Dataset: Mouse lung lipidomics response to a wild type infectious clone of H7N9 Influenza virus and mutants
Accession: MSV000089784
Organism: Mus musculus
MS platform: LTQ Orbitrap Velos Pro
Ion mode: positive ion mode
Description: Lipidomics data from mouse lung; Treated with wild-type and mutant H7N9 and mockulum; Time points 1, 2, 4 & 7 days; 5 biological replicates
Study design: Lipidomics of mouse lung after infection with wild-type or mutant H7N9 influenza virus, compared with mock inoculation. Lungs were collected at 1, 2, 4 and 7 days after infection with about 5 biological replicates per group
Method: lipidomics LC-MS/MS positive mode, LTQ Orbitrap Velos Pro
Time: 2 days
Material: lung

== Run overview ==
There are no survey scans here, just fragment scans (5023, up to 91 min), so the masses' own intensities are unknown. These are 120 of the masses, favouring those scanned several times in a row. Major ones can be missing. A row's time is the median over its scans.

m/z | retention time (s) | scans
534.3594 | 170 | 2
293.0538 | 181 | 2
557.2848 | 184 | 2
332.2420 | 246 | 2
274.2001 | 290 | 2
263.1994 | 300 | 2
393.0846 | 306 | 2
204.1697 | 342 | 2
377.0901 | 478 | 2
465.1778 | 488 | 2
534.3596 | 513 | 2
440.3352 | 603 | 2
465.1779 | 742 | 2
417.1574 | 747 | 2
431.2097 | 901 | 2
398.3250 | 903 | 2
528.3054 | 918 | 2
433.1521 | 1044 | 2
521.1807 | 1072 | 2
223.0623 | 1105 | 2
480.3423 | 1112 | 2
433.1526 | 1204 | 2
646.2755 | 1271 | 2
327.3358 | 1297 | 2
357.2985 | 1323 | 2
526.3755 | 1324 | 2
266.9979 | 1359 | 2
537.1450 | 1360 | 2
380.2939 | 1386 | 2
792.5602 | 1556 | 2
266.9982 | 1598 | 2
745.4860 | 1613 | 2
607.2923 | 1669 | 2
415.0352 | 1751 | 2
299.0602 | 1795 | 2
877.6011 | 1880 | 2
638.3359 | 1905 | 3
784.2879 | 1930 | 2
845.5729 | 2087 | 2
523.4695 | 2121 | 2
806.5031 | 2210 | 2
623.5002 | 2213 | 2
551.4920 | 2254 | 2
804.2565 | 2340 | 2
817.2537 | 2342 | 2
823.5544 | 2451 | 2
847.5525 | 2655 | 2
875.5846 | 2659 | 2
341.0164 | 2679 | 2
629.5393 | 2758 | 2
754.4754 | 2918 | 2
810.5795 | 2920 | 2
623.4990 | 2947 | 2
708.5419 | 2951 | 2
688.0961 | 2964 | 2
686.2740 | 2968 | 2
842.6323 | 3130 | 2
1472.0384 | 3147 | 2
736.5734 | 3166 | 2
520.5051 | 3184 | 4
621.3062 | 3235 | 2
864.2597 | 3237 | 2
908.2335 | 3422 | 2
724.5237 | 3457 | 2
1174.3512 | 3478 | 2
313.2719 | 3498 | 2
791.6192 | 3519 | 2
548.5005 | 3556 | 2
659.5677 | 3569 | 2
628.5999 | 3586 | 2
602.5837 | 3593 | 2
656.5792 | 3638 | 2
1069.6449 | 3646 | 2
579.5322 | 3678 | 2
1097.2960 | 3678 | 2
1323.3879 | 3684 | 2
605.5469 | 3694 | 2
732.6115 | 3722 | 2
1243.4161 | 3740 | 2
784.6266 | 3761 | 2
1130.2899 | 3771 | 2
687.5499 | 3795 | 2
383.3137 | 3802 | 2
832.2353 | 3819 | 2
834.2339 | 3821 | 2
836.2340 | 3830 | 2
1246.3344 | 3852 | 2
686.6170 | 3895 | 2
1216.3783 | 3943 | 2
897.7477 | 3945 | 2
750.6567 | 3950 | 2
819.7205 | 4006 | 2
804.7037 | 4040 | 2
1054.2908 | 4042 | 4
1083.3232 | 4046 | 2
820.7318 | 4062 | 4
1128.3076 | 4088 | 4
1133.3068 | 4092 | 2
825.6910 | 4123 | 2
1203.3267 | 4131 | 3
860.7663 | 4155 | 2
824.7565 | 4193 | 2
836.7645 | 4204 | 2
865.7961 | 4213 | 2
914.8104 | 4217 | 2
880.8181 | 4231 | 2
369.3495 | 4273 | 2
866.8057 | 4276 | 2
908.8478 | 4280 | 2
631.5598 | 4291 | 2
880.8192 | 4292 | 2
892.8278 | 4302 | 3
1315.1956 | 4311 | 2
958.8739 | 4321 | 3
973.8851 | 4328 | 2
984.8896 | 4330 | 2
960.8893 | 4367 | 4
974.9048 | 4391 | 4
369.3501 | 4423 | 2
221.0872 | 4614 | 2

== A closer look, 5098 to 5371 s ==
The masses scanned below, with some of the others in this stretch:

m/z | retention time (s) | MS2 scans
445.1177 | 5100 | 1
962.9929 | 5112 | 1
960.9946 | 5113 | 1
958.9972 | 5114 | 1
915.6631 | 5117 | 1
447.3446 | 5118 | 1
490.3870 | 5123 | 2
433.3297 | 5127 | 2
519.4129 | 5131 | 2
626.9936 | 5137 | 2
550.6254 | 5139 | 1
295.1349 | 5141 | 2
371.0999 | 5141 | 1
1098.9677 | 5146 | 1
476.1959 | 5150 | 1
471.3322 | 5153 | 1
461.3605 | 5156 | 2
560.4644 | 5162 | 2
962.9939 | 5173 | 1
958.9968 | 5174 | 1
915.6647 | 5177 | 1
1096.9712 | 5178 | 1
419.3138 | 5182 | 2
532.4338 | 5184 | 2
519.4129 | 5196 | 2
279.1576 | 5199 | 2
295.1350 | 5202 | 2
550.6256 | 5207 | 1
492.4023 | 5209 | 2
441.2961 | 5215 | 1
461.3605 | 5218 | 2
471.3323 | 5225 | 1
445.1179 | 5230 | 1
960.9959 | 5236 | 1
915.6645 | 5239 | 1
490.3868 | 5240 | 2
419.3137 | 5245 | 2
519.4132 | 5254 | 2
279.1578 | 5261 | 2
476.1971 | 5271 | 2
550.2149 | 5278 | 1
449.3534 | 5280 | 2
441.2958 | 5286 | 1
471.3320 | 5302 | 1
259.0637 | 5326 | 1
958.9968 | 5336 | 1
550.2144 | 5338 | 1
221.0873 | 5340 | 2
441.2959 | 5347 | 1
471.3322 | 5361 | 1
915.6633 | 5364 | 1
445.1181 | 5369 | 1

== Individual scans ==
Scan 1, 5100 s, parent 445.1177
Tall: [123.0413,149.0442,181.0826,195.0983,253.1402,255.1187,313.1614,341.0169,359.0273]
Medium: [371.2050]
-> No annotation.

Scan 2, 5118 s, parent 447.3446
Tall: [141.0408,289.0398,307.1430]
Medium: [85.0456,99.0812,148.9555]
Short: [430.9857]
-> Ion formula probably C28H47O4+. Some main peaks are unassigned, so the spectrum may be mixed.

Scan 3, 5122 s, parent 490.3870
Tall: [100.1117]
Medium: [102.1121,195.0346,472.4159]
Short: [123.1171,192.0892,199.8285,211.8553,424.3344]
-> Ion formula probably C30H52NO4+. A better scan would help confirm this.
Peaks:
- 100.1117 = C6H14N+
- 123.1171 = C9H15+

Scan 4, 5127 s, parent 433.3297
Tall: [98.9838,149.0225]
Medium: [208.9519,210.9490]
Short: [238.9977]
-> Ion formula probably C27H45O4+. This ion alone may not settle the call. Some main peaks are unassigned, so the spectrum may be mixed.

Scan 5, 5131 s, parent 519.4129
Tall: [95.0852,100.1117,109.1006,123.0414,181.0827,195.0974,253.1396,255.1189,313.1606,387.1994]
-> Ion formula probably C31H55N2O4+. A better scan would help confirm this.

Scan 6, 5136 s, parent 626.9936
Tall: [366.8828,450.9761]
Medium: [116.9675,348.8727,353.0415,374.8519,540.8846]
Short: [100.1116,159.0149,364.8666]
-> Likely inorganic or metal-containing ion.

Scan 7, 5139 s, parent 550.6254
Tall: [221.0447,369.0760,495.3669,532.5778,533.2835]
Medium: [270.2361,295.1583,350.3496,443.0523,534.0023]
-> Ion formula probably C38H80N+.

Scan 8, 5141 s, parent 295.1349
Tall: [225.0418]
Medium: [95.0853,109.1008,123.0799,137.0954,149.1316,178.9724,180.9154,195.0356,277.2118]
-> Small ions: 149.1316 C11H17+, 123.0799 C8H11O+, 109.1008 C8H13+, 95.0853 C7H11+.

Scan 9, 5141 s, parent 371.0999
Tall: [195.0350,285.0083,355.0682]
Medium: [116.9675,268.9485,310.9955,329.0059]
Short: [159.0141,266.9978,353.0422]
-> Likely siloxane background ion. A better scan would help confirm this.

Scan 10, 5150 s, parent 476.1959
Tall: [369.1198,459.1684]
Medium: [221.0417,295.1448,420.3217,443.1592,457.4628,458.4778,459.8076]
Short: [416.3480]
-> No confident match or formula.

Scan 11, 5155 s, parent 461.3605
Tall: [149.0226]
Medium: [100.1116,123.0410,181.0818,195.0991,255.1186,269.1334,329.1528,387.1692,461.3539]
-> Ion C29H49O4+, likely [M+H]+ of C29H48O4; structure open. Likely class: Benzene and substituted derivatives. A better scan would help confirm this.
Peaks:
- 149.0226 = C8H5O3+
Chance of each structure for C29H48O4 [M+H]+:
- 13% 1-O-decyl 2-O-undecyl benzene-1,2-dicarboxylate, CCCCCCCCCCCOC(=O)c1ccccc1C(=O)OCCCCCCCCCC
- 8% 2-henicosoxycarbonylbenzoic acid, CCCCCCCCCCCCCCCCCCCCCOC(=O)c1ccccc1C(=O)O
- 79% not listed

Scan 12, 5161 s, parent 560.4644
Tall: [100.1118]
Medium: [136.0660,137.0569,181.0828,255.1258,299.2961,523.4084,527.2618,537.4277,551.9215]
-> Ion formula probably C35H62NO4+. A better scan would help confirm this.
Peaks:
- 100.1118 = C6H14N+

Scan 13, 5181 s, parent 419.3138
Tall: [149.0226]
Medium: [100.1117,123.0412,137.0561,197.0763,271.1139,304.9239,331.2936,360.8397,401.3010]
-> Ion C26H43O4+, likely [M+H]+ of C26H42O4; structure open. Likely class: Benzene and substituted derivatives.
Peaks:
- 149.0226 = C8H5O3+

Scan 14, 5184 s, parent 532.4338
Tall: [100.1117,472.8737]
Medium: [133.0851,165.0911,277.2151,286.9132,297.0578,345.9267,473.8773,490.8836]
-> Ion formula probably C33H58NO4+. A better scan would help confirm this.
Peaks:
- 100.1117 = C6H14N+
- 165.0911 = C10H13O2+
- 277.2151 = C18H29O2+

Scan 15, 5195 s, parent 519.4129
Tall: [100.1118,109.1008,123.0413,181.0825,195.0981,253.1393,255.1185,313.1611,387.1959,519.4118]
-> Small ions: 109.1008 C8H13+, 100.1118 C6H14N+.

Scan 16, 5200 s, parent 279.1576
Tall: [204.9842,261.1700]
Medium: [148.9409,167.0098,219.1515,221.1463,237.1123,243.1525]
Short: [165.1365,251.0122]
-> The ion is C16H23O4+. A better scan would help confirm this. Some main peaks are unassigned, so the spectrum may be mixed.

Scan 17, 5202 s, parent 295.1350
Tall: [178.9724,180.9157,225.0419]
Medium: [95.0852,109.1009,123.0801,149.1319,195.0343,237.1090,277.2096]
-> Small ions: 149.1319 C11H17+, 123.0801 C8H11O+, 109.1009 C8H13+, 95.0852 C7H11+.

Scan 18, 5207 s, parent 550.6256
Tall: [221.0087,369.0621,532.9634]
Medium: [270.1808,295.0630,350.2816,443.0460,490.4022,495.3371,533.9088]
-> Ion formula probably C38H80N+.

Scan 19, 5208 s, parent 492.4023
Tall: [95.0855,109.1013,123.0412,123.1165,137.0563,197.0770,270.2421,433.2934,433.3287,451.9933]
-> Ion formula probably C30H54NO4+.

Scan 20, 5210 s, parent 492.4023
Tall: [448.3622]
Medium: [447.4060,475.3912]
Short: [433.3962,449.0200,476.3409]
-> Ion formula probably C30H54NO4+. A better scan would help confirm this. Some main peaks are unassigned, so the spectrum may be mixed.

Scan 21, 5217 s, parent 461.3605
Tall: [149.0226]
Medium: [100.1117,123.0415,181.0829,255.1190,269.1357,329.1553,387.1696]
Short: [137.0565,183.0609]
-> Ion C29H49O4+, likely [M+H]+ of C29H48O4; structure open. Likely class: Benzene and substituted derivatives. A better scan would help confirm this.
Peaks:
- 149.0226 = C8H5O3+
Chance of each structure for C29H48O4 [M+H]+:
- 13% 1-O-decyl 2-O-undecyl benzene-1,2-dicarboxylate, CCCCCCCCCCCOC(=O)c1ccccc1C(=O)OCCCCCCCCCC
- 8% 2-henicosoxycarbonylbenzoic acid, CCCCCCCCCCCCCCCCCCCCCOC(=O)c1ccccc1C(=O)O
- 79% not listed

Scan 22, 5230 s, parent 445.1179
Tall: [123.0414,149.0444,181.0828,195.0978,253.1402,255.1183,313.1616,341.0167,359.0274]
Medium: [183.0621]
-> No confident match or formula.

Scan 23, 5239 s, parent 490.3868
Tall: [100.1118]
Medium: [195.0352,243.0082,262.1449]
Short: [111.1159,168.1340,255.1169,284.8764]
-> Ion formula probably C30H52NO4+. A better scan would help confirm this.
Peaks:
- 100.1118 = C6H14N+
- 111.1159 = C8H15+

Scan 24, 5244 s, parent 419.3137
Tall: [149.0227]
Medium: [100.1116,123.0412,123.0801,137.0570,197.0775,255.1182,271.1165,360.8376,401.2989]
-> [M+H]+ of C26H42O4; a weak lead is Diisononyl phthalate, CC(C)CCCCCCOC(=O)c1ccccc1C(=O)OCCCCCCC(C)C or something close to it.
Peaks:
- 123.0801 = C8H11O+
- 149.0227 = C8H5O3+
Chance of each structure for C26H42O4 [M+H]+:
- 49% Diisononyl phthalate, CC(C)CCCCCCOC(=O)c1ccccc1C(=O)OCCCCCCC(C)C
- 51% not listed

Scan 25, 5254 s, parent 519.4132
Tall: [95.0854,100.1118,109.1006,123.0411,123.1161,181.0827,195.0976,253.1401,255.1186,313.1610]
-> Small ions: 123.1161 C9H15+, 109.1006 C8H13+, 100.1118 C6H14N+, 95.0854 C7H11+.

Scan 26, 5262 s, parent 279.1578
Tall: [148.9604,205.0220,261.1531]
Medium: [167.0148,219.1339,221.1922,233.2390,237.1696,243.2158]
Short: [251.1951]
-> Ion formula probably C16H23O4+. Some main peaks are unassigned, so the spectrum may be mixed.

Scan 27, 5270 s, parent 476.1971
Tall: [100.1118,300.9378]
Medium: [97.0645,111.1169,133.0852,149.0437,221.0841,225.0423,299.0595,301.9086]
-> Small ions: 111.1169 C8H15+, 100.1118 C6H14N+, 97.0645 C6H9O+.

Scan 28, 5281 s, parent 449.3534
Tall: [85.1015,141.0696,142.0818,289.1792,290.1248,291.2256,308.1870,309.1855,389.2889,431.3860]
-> Small ions: 141.0696 C11H9+, 85.1015 C6H13+.

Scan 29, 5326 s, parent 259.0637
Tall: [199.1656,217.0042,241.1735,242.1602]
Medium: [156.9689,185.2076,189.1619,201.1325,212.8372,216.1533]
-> No confident match or formula.

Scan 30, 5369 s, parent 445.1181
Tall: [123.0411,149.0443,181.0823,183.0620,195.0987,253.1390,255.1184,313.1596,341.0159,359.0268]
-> Unassigned.

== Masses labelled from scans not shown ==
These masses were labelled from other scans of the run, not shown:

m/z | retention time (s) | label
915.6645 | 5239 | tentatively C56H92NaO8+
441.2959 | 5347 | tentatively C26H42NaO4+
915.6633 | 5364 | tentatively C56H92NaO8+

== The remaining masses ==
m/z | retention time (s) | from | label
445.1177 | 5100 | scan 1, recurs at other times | unknown (perhaps background, or a peak's tail)
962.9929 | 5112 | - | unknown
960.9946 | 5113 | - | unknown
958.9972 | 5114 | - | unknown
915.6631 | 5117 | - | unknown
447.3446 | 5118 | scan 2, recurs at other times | tentatively C28H47O4+ (the spectrum may be mixed) (perhaps background, or a peak's tail)
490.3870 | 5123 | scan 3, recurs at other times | tentatively C30H52NO4+ (perhaps background, or a peak's tail)
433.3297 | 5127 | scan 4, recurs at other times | tentatively C27H45O4+ (the spectrum may be mixed) (perhaps background, or a peak's tail)
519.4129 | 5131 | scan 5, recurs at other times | tentatively C31H55N2O4+ (perhaps background, or a peak's tail)
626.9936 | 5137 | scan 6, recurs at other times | probably an inorganic or metal-containing ion (perhaps background, or a peak's tail)
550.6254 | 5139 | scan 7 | tentatively C38H80N+
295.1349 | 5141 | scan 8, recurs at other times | unknown (perhaps background, or a peak's tail)
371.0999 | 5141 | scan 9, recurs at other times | probably a siloxane background ion (perhaps background, or a peak's tail)
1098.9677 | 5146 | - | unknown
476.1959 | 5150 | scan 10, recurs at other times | unknown (perhaps background, or a peak's tail)
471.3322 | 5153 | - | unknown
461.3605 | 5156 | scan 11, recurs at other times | probably C29H48O4 [M+H]+ (perhaps background, or a peak's tail)
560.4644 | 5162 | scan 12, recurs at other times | tentatively C35H62NO4+ (perhaps background, or a peak's tail)
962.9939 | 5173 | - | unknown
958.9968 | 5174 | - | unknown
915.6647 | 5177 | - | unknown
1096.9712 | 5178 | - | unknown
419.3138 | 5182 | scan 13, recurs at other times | probably C26H42O4 [M+H]+ (perhaps background, or a peak's tail)
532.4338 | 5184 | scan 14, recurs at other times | tentatively C33H58NO4+ (perhaps background, or a peak's tail)
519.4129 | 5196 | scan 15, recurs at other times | unknown (perhaps background, or a peak's tail)
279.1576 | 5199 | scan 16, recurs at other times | probably C16H23O4+ (the spectrum may be mixed) (perhaps background, or a peak's tail)
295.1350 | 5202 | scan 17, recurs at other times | unknown (perhaps background, or a peak's tail)
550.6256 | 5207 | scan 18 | tentatively C38H80N+
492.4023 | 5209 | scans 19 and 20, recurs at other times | tentatively C30H54NO4+ (perhaps background, or a peak's tail)
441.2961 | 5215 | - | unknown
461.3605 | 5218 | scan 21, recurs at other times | probably C29H48O4 [M+H]+ (perhaps background, or a peak's tail)
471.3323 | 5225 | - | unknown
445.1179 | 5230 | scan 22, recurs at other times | unknown (perhaps background, or a peak's tail)
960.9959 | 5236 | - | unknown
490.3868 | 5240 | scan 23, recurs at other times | tentatively C30H52NO4+ (perhaps background, or a peak's tail)
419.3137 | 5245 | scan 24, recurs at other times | tentatively Diisononyl phthalate or an isomer, C26H42O4 [M+H]+, usually a lab contaminant (perhaps background, or a peak's tail)
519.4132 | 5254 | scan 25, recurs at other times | unknown (perhaps background, or a peak's tail)
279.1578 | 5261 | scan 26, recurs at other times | tentatively C16H23O4+ (the spectrum may be mixed) (perhaps background, or a peak's tail)
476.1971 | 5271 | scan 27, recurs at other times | unknown (perhaps background, or a peak's tail)
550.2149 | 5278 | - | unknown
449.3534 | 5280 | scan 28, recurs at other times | unknown (perhaps background, or a peak's tail)
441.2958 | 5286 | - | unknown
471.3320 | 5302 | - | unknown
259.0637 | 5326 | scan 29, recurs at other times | unknown (perhaps background, or a peak's tail)
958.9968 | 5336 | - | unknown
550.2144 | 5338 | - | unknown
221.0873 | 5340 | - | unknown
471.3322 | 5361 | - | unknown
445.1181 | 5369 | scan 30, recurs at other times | unknown (perhaps background, or a peak's tail)